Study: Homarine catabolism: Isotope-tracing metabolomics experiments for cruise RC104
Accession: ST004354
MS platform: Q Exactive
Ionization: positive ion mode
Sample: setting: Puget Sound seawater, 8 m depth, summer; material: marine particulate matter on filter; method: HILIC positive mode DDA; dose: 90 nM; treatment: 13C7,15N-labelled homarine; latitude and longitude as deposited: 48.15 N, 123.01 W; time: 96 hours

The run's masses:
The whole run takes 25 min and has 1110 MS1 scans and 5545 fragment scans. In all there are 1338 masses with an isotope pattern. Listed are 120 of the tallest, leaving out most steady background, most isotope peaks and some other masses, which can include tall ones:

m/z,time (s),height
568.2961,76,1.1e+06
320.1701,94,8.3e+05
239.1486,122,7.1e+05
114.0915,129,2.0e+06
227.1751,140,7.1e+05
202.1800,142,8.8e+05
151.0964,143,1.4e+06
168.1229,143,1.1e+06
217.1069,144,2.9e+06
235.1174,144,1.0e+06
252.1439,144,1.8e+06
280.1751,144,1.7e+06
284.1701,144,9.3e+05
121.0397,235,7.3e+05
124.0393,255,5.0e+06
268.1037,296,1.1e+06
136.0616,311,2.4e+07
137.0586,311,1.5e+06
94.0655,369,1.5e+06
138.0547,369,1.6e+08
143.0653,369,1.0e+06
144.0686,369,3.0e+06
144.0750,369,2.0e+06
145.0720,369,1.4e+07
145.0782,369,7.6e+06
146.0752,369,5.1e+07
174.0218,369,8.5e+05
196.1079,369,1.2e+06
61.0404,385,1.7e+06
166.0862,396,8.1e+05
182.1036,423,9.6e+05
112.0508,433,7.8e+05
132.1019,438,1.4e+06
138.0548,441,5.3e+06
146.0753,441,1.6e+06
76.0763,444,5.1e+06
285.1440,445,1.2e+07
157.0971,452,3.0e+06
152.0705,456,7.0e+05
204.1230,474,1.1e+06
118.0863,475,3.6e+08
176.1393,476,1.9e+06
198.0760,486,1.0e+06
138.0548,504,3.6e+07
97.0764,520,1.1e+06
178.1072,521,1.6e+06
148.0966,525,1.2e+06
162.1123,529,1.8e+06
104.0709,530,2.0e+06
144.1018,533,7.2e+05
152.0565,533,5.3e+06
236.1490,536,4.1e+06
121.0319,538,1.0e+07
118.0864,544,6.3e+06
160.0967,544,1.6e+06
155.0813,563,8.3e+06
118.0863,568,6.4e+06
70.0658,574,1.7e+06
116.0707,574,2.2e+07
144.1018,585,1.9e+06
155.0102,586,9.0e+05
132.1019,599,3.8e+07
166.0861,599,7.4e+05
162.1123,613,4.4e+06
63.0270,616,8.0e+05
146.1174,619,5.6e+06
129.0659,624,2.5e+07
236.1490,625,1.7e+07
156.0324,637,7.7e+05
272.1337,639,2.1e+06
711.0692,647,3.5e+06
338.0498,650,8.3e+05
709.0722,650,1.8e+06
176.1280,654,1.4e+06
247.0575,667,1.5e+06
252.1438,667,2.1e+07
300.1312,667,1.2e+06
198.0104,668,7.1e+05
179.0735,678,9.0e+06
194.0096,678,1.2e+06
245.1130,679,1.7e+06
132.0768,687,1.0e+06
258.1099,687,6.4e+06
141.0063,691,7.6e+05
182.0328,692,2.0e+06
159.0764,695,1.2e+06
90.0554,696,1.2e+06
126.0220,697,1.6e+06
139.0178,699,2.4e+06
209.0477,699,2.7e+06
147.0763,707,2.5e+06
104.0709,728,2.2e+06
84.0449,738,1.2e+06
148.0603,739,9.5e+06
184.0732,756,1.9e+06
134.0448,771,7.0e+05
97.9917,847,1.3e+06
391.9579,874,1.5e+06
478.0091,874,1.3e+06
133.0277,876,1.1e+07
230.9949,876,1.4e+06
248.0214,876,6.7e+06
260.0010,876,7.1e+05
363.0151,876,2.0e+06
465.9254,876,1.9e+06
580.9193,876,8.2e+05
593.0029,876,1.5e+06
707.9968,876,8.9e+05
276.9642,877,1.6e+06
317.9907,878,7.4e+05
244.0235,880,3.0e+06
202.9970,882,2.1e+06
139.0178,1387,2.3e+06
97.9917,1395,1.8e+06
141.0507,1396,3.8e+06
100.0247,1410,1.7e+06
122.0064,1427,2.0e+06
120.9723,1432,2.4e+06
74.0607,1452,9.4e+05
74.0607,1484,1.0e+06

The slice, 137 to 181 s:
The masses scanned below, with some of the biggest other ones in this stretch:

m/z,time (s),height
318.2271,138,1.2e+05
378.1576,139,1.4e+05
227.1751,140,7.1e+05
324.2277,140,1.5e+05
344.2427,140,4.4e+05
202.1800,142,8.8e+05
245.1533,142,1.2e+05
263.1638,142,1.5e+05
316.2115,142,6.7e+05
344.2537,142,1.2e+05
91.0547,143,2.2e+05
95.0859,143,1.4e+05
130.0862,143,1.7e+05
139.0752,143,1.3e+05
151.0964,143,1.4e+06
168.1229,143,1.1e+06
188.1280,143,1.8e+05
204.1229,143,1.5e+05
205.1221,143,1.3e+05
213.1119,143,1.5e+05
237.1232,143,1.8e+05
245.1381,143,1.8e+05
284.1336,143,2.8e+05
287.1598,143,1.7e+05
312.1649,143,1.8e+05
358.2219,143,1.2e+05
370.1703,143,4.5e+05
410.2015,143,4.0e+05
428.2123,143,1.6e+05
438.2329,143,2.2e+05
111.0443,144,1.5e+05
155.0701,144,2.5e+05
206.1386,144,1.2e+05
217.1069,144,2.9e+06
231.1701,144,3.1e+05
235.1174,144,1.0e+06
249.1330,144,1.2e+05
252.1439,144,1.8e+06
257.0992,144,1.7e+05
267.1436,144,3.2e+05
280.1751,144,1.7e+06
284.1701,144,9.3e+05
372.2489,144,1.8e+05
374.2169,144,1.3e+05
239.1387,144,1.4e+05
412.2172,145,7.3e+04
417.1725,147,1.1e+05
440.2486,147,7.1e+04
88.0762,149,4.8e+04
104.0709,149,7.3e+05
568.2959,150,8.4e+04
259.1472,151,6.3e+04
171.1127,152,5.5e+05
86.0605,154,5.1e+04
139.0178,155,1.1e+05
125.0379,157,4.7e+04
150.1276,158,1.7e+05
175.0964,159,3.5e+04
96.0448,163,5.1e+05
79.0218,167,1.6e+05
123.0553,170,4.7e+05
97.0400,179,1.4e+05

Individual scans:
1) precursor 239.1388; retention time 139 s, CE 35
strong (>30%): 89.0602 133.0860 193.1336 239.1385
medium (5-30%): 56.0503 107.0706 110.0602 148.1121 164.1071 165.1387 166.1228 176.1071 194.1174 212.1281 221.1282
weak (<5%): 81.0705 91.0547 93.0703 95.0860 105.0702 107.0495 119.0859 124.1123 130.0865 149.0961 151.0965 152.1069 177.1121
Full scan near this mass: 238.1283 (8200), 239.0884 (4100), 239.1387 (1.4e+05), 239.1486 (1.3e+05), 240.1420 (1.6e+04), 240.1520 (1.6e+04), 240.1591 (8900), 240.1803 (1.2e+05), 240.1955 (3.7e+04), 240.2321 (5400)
Tentative composition C12H19N2O3+. The spectrum may be mixed.
Peaks: 56.0503 C3H6N+ | 107.0706 C4H11O3+ | 110.0602 C6H8NO+ | 130.0865 C6H12NO2+ | 148.1121 C10H14N+ | 164.1071 C10H14NO+ | 165.1387 C10H17N2+ | 166.1228 C10H16NO+ | 176.1071 C11H14NO+ | 193.1336 C11H17N2O+ | 194.1174 C11H16NO2+ | 212.1281 C11H18NO3+ | 221.1282 C12H17N2O2+ | 239.1385 precursor

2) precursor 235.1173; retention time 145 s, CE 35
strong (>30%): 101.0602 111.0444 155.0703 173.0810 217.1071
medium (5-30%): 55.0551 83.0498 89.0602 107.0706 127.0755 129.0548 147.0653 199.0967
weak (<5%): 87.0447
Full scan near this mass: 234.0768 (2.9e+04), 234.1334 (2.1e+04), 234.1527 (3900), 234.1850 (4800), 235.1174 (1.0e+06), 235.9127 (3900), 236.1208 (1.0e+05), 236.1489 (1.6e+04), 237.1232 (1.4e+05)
Tentatively 6-[2-(2-hydroxyethoxy)ethoxy]-6-oxohexanoic acid, O=C(O)CCCCC(=O)OCCOCCO (C10H18O6, [M+H]+). Likely class: Hydroxy acids and derivatives.
Peaks: 55.0551 C4H7+ | 83.0498 C5H7O+ | 89.0602 C4H9O2+ | 101.0602 C5H9O2+ | 107.0706 C4H11O3+ | 111.0444 C6H7O2+ | 127.0755 C7H11O2+ | 129.0548 C6H9O3+ | 147.0653 C6H11O4+ | 155.0703 C8H11O3+ | 173.0810 C8H13O4+ | 199.0967 C10H15O4+ | 217.1071 C10H17O5+
Possible structures for C10H18O6 [M+H]+ (probability): 6-[2-(2-hydroxyethoxy)ethoxy]-6-oxohexanoic acid, O=C(O)CCCCC(=O)OCCOCCO (0.53) | bis(2-hydroxyethyl) hexanedioate, O=C(CCCCC(=O)OCCO)OCCO (0.18) | something else (0.29)

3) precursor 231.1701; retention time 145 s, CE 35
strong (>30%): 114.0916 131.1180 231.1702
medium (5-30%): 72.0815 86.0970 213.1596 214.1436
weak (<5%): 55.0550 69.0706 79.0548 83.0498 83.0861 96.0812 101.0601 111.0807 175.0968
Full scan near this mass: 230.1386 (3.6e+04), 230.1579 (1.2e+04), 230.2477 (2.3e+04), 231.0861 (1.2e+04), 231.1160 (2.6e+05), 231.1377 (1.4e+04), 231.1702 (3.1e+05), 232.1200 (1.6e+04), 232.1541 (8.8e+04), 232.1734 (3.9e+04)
Ion formula C11H23N2O3+; adduct and structure open.
Peaks: 55.0550 C4H7+ | 72.0815 C4H10N+ | 86.0970 C5H12N+ | 114.0916 C6H12NO+ | 131.1180 C6H15N2O+ | 213.1596 C11H21N2O2+ | 214.1436 C11H20NO3+ | 231.1702 precursor
Possible structures for C11H22N2O3 [M+H]+ (probability): 6-(5-hydroxypentanoylamino)hexanamide, NC(=O)CCCCCNC(=O)CCCCO (0.25) | something else (0.75)

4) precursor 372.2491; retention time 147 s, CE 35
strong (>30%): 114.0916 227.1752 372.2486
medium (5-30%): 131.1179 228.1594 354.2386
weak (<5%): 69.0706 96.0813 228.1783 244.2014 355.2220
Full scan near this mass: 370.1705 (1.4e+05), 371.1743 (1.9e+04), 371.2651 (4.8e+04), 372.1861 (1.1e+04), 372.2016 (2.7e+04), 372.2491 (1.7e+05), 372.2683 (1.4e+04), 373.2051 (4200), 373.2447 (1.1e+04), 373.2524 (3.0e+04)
Tentative composition C18H34N3O5+.
Peaks: 69.0706 C5H9+ | 96.0813 C6H10N+ | 114.0916 C6H12NO+ | 131.1179 C6H15N2O+ | 227.1752 C12H23N2O2+ | 228.1594 C12H22NO3+ | 372.2486 precursor

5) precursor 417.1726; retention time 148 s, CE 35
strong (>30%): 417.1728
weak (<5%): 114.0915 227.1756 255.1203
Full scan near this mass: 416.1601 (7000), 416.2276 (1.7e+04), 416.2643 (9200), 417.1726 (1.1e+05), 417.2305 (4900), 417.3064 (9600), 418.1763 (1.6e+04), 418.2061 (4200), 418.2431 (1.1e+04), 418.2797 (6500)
Ion formula C17H30NaO10+; adduct and structure open. This ion alone may not settle the call.

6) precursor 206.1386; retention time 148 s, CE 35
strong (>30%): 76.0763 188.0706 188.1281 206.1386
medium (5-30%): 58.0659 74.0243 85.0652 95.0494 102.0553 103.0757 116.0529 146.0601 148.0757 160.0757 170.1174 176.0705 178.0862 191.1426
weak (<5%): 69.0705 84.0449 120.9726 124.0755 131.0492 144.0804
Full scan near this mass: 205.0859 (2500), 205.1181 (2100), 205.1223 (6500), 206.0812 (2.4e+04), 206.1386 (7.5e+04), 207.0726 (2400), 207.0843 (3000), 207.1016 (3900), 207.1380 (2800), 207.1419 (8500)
[M+H]+ of C9H19NO4, probably Dexpanthenol, CC(C)(CO)C(O)C(=O)NCCCO. Likely class: Fatty Acyls.
Peaks: 58.0659 C3H8N+ | 69.0705 C5H9+ | 74.0243 C2H4NO2+ | 76.0763 C3H10NO+ | 85.0652 C5H9O+ | 95.0494 C6H7O+ | 102.0553 C4H8NO2+ (piece *C(=O)NCCCO) | 103.0757 C5H11O2+ (piece *C(O)C(C)(C)CO) | 170.1174 C9H16NO2+ | 188.1281 C9H18NO3+ | 206.1386 precursor
Possible structures for C9H19NO4 [M+H]+ (probability): Dexpanthenol, CC(C)(CO)C(O)C(=O)NCCCO (0.85) | something else (0.15)

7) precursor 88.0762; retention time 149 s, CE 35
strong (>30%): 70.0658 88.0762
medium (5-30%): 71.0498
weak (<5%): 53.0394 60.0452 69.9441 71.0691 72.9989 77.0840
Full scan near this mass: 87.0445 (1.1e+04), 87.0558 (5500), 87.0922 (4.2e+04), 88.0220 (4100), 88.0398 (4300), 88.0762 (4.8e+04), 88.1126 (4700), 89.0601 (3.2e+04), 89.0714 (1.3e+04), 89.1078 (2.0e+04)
Precursor loses NH3 to 71.0498, H2O to 70.0658. Fragments with one fitting formula: 71.0498 C4H7O+. No formula scored well. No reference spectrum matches.

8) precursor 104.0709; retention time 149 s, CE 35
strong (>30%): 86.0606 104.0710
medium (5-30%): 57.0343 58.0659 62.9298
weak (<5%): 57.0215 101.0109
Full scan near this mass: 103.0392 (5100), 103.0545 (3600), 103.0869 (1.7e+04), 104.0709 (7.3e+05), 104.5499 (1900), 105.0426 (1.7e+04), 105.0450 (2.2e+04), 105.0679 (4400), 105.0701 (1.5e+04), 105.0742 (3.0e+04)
[M+H]+ of C4H9NO2, probably 3-aminoisobutanoic acid, CC(CN)C(=O)O.
Peaks: 57.0343 C3H5O+ | 58.0659 C3H8N+ | 86.0606 C4H8NO+ | 104.0710 precursor
Possible structures for C4H9NO2 [M+H]+ (probability): 3-aminoisobutanoic acid, CC(CN)C(=O)O (0.80) | something else (0.20)

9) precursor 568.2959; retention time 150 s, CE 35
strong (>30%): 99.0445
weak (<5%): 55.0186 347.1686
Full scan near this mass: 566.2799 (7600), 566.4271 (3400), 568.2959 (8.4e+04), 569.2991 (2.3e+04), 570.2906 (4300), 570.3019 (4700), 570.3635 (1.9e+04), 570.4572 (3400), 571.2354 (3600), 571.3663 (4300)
C25H46NO13+; most likely C25H42O13 as [M+NH4]+. No structure assigned.
Peaks: 55.0186 C3H3O+ | 99.0445 C5H7O2+

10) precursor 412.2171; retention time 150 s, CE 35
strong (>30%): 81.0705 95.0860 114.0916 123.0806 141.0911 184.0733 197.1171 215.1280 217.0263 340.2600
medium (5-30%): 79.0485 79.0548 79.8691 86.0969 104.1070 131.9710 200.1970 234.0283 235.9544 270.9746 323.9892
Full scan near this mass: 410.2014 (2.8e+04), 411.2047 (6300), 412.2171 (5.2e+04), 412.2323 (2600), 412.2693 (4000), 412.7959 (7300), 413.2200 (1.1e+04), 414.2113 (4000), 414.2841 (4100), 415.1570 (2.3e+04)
Ranked ion formulas (unconfirmed): C17H34NO10+ 0.68. Under C17H34NO10+: assigned ions: 215.1280 C11H19O4+, 197.1171 C11H17O3+, 141.0911 C8H13O2+, 123.0806 C8H11O+, 95.0860 C7H11+, 81.0705 C6H9+, 79.0548 C6H7+. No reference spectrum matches.

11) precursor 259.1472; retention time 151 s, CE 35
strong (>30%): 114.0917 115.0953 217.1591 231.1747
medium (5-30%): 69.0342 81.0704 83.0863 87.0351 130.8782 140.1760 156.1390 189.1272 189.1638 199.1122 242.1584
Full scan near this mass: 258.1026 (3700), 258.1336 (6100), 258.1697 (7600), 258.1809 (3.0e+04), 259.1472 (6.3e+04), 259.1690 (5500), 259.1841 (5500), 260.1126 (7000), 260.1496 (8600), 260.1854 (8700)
Fragments with one fitting formula: 156.1390 C9H18NO+, 114.0917 C6H12NO+, 83.0863 C6H11+, 81.0704 C6H9+. No formula scored well. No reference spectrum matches.

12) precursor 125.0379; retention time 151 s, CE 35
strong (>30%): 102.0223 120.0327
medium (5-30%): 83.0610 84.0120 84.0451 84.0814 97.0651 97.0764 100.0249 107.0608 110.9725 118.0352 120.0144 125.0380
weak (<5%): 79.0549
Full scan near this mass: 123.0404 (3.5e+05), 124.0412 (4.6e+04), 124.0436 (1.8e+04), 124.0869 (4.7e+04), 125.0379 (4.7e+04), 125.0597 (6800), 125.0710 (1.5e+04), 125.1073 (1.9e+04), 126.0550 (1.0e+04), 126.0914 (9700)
No formula scored well. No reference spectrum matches. The spectrum may be mixed.

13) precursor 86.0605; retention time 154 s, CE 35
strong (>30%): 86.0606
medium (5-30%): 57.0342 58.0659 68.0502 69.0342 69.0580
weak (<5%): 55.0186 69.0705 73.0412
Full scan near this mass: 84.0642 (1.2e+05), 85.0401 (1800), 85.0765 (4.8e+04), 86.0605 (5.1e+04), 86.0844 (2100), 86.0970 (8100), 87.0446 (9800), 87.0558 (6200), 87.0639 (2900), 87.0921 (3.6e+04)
C4H8NO+; most likely C4H7NO as [M+H]+. No structure assigned.
Peaks: 55.0186 C3H3O+ | 57.0342 C3H5O+ | 58.0659 C3H8N+ | 68.0502 C4H6N+ | 69.0342 C4H5O+ | 86.0606 precursor
Possible structures for C4H7NO [M+H]+ (probability): Methacrylamide, C=C(C)C(N)=O (0.10) | 2-(aminomethyl)prop-2-enal, C=C(C=O)CN (0.04) | cyclopropanecarboxamide, NC(=O)C1CC1 (0.04) | 3-ethenyloxiran-2-amine, C=CC1OC1N (0.04) | something else (0.78)

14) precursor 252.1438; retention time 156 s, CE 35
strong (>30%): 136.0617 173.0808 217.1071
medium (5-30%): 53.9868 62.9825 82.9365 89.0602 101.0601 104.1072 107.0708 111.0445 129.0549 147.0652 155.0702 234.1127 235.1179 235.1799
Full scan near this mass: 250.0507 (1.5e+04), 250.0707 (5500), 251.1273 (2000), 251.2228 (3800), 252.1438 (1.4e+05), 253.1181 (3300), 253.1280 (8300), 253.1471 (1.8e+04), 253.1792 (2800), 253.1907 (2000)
Appears at about the same time as scan 2, and together they fit one molecule, C10H18O6, as [M+H]+ there and [M+NH4]+ here. That would make the ion C10H22NO6+.
Peaks: 89.0602 C4H9O2+ | 101.0601 C5H9O2+ | 107.0708 C4H11O3+ | 111.0445 C6H7O2+ | 129.0549 C6H9O3+ | 147.0652 C6H11O4+ | 155.0702 C8H11O3+ | 173.0808 C8H13O4+ | 217.1071 C10H17O5+ | 235.1179 C10H19O6+

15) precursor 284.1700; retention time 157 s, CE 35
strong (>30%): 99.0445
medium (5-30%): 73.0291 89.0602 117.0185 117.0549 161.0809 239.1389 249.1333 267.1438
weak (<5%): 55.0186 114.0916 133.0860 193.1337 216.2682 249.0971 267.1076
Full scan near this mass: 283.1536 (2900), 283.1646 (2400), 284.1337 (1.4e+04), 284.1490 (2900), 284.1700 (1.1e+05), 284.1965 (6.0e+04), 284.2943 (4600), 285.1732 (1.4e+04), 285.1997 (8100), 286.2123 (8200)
Ion formula C11H26NO7+; adduct and structure open.
Peaks: 73.0291 C3H5O2+ | 89.0602 C4H9O2+ | 99.0445 C5H7O2+ | 117.0185 C4H5O4+ | 117.0549 C5H9O3+ | 249.1333 C11H21O6+ | 267.1438 C11H23O7+

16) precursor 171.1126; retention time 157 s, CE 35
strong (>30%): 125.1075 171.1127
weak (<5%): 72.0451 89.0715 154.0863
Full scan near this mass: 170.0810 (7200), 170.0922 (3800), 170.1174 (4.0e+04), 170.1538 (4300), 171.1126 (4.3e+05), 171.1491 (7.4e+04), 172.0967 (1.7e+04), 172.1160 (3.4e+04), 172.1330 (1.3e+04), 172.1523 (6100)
C8H15N2O2+; most likely C8H14N2O2 as [M+H]+. No structure assigned.
Peaks: 72.0451 C3H6NO+ | 89.0715 C3H9N2O+ | 125.1075 C7H13N2+ | 171.1127 precursor

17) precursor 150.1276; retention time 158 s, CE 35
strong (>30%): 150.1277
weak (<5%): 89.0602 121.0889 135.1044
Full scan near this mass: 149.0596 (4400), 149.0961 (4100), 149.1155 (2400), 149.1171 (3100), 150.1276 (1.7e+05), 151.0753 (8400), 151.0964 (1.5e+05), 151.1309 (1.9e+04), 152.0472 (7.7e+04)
Ion formula C10H16N+; adduct and structure open.
Peaks: 121.0889 C8H11N+• | 135.1044 C9H13N+• | 150.1277 precursor

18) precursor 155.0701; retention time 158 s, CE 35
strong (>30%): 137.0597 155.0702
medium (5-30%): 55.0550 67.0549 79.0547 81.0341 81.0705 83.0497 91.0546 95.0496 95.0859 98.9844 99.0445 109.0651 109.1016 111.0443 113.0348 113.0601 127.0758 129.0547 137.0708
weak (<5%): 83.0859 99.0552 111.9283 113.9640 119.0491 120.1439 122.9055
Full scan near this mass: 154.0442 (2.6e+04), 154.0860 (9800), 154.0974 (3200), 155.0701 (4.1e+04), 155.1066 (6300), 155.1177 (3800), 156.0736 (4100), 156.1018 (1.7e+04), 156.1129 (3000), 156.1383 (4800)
This mass peaks at the same time as that of scan 2, whose fragments include this mass, so it may be a piece broken off in the ion source. From this scan alone: Ion formula C8H11O3+; adduct and structure open. May be an in-source fragment.
Peaks: 55.0550 C4H7+ | 67.0549 C5H7+ | 79.0547 C6H7+ | 81.0341 C5H5O+ | 81.0705 C6H9+ | 83.0497 C5H7O+ | 83.0859 C6H11+ | 91.0546 C7H7+ | 95.0496 C6H7O+ | 99.0445 C5H7O2+ | 109.0651 C7H9O+ | 111.0443 C6H7O2+ | 113.0601 C6H9O2+ | 119.0491 C8H7O+ | 127.0758 C7H11O2+ | 129.0547 C6H9O3+ | 137.0597 C8H9O2+ | 155.0702 precursor

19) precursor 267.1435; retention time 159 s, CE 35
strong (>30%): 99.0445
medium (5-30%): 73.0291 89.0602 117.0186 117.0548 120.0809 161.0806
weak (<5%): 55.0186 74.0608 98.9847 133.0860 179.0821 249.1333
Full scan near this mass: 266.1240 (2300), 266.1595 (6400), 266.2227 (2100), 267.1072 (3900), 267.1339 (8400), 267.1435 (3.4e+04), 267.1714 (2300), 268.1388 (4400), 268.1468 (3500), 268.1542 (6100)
Appears at about the same time as scan 15, and together they fit one molecule, C11H22O7, as [M+NH4]+ there and [M+H]+ here. So this ion is probably C11H23O7+.
Peaks: 55.0186 C3H3O+ | 73.0291 C3H5O2+ | 89.0602 C4H9O2+ | 99.0445 C5H7O2+ | 117.0186 C4H5O4+ | 117.0548 C5H9O3+ | 161.0806 C7H13O4+

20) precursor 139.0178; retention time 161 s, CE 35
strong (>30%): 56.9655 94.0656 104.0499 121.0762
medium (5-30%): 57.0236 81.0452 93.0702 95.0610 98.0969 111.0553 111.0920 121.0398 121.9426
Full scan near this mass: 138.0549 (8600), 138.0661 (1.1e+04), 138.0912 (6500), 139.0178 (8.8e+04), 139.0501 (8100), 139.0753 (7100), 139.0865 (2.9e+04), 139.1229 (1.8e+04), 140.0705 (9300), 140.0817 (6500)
Likely calcium adduct ion: CaC4H7N2O+. This scan alone may not settle the call.

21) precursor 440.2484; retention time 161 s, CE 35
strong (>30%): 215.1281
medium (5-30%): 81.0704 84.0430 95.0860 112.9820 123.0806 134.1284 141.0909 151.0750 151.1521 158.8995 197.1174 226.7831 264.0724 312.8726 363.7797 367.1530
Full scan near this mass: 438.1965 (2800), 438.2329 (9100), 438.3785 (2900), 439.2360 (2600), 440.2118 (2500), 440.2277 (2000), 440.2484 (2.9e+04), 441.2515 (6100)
Fragments with one fitting formula: 123.0806 C8H11O+, 95.0860 C7H11+, 81.0704 C6H9+. Ranked ion formulas (unconfirmed): C19H38NO10+ 0.49. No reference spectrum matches.

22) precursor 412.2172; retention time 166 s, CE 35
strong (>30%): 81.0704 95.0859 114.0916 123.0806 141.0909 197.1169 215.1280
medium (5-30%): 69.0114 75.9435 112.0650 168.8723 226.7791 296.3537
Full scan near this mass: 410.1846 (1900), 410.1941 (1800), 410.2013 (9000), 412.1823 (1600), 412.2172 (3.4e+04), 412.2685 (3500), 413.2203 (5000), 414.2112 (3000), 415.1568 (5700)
Ion formula C17H34NO10+; adduct and structure open.
Peaks: 81.0704 C6H9+ | 95.0859 C7H11+ | 123.0806 C8H11O+ | 141.0909 C8H13O2+ | 197.1169 C11H17O3+ | 215.1280 C11H19O4+

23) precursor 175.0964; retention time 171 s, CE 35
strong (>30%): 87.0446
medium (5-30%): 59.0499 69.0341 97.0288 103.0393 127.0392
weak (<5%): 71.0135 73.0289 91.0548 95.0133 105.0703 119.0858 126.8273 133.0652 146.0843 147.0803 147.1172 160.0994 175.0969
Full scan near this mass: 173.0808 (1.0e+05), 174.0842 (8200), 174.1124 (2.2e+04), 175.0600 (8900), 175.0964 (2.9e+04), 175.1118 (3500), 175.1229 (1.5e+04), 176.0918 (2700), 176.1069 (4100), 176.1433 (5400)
C8H15O4+; most likely C8H14O4 as [M+H]+. No structure assigned. The spectrum may be mixed.
Peaks: 59.0499 C3H7O+ | 69.0341 C4H5O+ | 87.0446 C4H7O2+ | 97.0288 C5H5O2+ | 103.0393 C4H7O3+ | 127.0392 C6H7O3+ | 175.0969 precursor

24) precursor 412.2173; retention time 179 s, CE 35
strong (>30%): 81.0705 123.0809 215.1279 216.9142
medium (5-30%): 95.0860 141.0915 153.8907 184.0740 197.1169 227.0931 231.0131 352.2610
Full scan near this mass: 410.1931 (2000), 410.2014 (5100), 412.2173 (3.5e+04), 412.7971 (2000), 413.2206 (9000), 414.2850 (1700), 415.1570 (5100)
Ion formula C17H34NO10+; adduct and structure open.
Peaks: 81.0705 C6H9+ | 95.0860 C7H11+ | 123.0809 C8H11O+ | 141.0915 C8H13O2+ | 197.1169 C11H17O3+ | 215.1279 C11H19O4+

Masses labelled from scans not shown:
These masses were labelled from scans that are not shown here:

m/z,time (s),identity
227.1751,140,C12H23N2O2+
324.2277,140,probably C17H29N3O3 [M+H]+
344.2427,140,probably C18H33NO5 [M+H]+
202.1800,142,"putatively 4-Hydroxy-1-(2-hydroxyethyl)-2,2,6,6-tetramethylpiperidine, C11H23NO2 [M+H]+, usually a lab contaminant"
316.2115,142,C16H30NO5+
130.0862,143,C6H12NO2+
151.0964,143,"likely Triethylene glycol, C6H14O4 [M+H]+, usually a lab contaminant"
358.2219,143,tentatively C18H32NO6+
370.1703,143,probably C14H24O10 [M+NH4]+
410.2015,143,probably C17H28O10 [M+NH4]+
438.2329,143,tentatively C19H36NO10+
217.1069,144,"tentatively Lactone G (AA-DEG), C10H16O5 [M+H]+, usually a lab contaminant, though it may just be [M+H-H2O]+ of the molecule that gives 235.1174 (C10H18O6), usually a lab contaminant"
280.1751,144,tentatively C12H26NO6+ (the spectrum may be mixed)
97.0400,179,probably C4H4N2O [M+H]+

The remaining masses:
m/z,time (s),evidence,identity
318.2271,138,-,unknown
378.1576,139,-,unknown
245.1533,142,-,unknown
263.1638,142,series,"probably a PEG-type polymer or detergent, in a series with steps of C2H4O"
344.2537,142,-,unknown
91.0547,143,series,"probably a PEG-type polymer or detergent, in a series with steps of C2H4O"
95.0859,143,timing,probably an in-source fragment of the molecule that gives 412.2172 (C17H34NO10+)
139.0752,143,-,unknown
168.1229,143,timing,"probably [M+NH4]+ of the molecule that gives 151.0964 (likely Triethylene glycol), usually a lab contaminant"
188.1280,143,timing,probably [M+H-H2O]+ of the molecule that gives 206.1386 (likely Dexpanthenol)
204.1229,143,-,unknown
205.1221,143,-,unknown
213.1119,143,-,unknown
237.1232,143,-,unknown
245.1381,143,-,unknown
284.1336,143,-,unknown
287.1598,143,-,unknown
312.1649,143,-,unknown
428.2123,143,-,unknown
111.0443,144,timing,"probably an in-source fragment of the molecule that gives 235.1174 (C10H18O6), usually a lab contaminant"
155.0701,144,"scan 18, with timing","C8H11O3+, probably an in-source fragment of the molecule that gives 235.1174 (C10H18O6), usually a lab contaminant"
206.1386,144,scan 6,"likely Dexpanthenol, C9H19NO4 [M+H]+"
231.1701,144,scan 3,C11H23N2O3+
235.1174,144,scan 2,"tentatively 6-[2-(2-hydroxyethoxy)ethoxy]-6-oxohexanoic acid, C10H18O6 [M+H]+, usually a lab contaminant"
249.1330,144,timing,probably [M+H-H2O]+ of the molecule that gives 284.1701 (C11H22O7)
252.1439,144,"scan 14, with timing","probably [M+NH4]+ of the molecule that gives 235.1174 (C10H18O6), usually a lab contaminant"
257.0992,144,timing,"probably [M+Na]+ of the molecule that gives 235.1174 (C10H18O6), usually a lab contaminant"
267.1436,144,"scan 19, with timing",probably [M+H]+ of the molecule that gives 284.1701 (C11H22O7)
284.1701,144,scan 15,"C11H26NO7+, which with 267.1436 and 249.1330 fits [M+NH4]+ of C11H22O7"
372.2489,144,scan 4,tentatively C18H34N3O5+
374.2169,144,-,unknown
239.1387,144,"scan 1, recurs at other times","tentatively C12H19N2O3+ (the spectrum may be mixed) (perhaps background, or a peak's tail)"
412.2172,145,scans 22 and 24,C17H34NO10+
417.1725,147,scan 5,probably C17H30NaO10+
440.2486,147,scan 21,unknown
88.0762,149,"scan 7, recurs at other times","unknown (perhaps background, or a peak's tail)"
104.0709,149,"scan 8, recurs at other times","likely 3-aminoisobutanoic acid, C4H9NO2 [M+H]+ (perhaps background, or a peak's tail)"
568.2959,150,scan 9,probably C25H42O13 [M+NH4]+
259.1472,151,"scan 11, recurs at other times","unknown (perhaps background, or a peak's tail)"
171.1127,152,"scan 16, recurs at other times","probably C8H14N2O2 [M+H]+ (perhaps background, or a peak's tail)"
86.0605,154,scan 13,probably C4H7NO [M+H]+
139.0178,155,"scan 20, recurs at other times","probably a calcium adduct ion (perhaps background, or a peak's tail)"
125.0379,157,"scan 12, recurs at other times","unknown (perhaps background, or a peak's tail)"
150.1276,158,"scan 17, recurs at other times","C10H16N+ (perhaps background, or a peak's tail)"
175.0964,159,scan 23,probably C8H14O4 [M+H]+ (the spectrum may be mixed)
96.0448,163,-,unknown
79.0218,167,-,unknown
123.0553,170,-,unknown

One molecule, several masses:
- At 143 s, 2 masses probably come from one molecule, likely Triethylene glycol (C6H14O4), usually a lab contaminant: 151.0964 [M+H]+ and 168.1229 [M+NH4]+.
- At 144 s, 2 masses probably come from one molecule, likely Dexpanthenol (C9H19NO4): 206.1386 [M+H]+ and 188.1280 [M+H-H2O]+.
- At 144 s, 5 masses probably come from one molecule, tentatively 6-[2-(2-hydroxyethoxy)ethoxy]-6-oxohexanoic acid (C10H18O6), usually a lab contaminant: 235.1174 [M+H]+, 257.0992 [M+Na]+, 252.1439 [M+NH4]+, 111.0443 fragment and 155.0701 fragment.
- At 144 s, 3 masses probably come from one molecule, C11H22O7: 284.1701 [M+NH4]+, 267.1436 [M+H]+ and 249.1330 [M+H-H2O]+.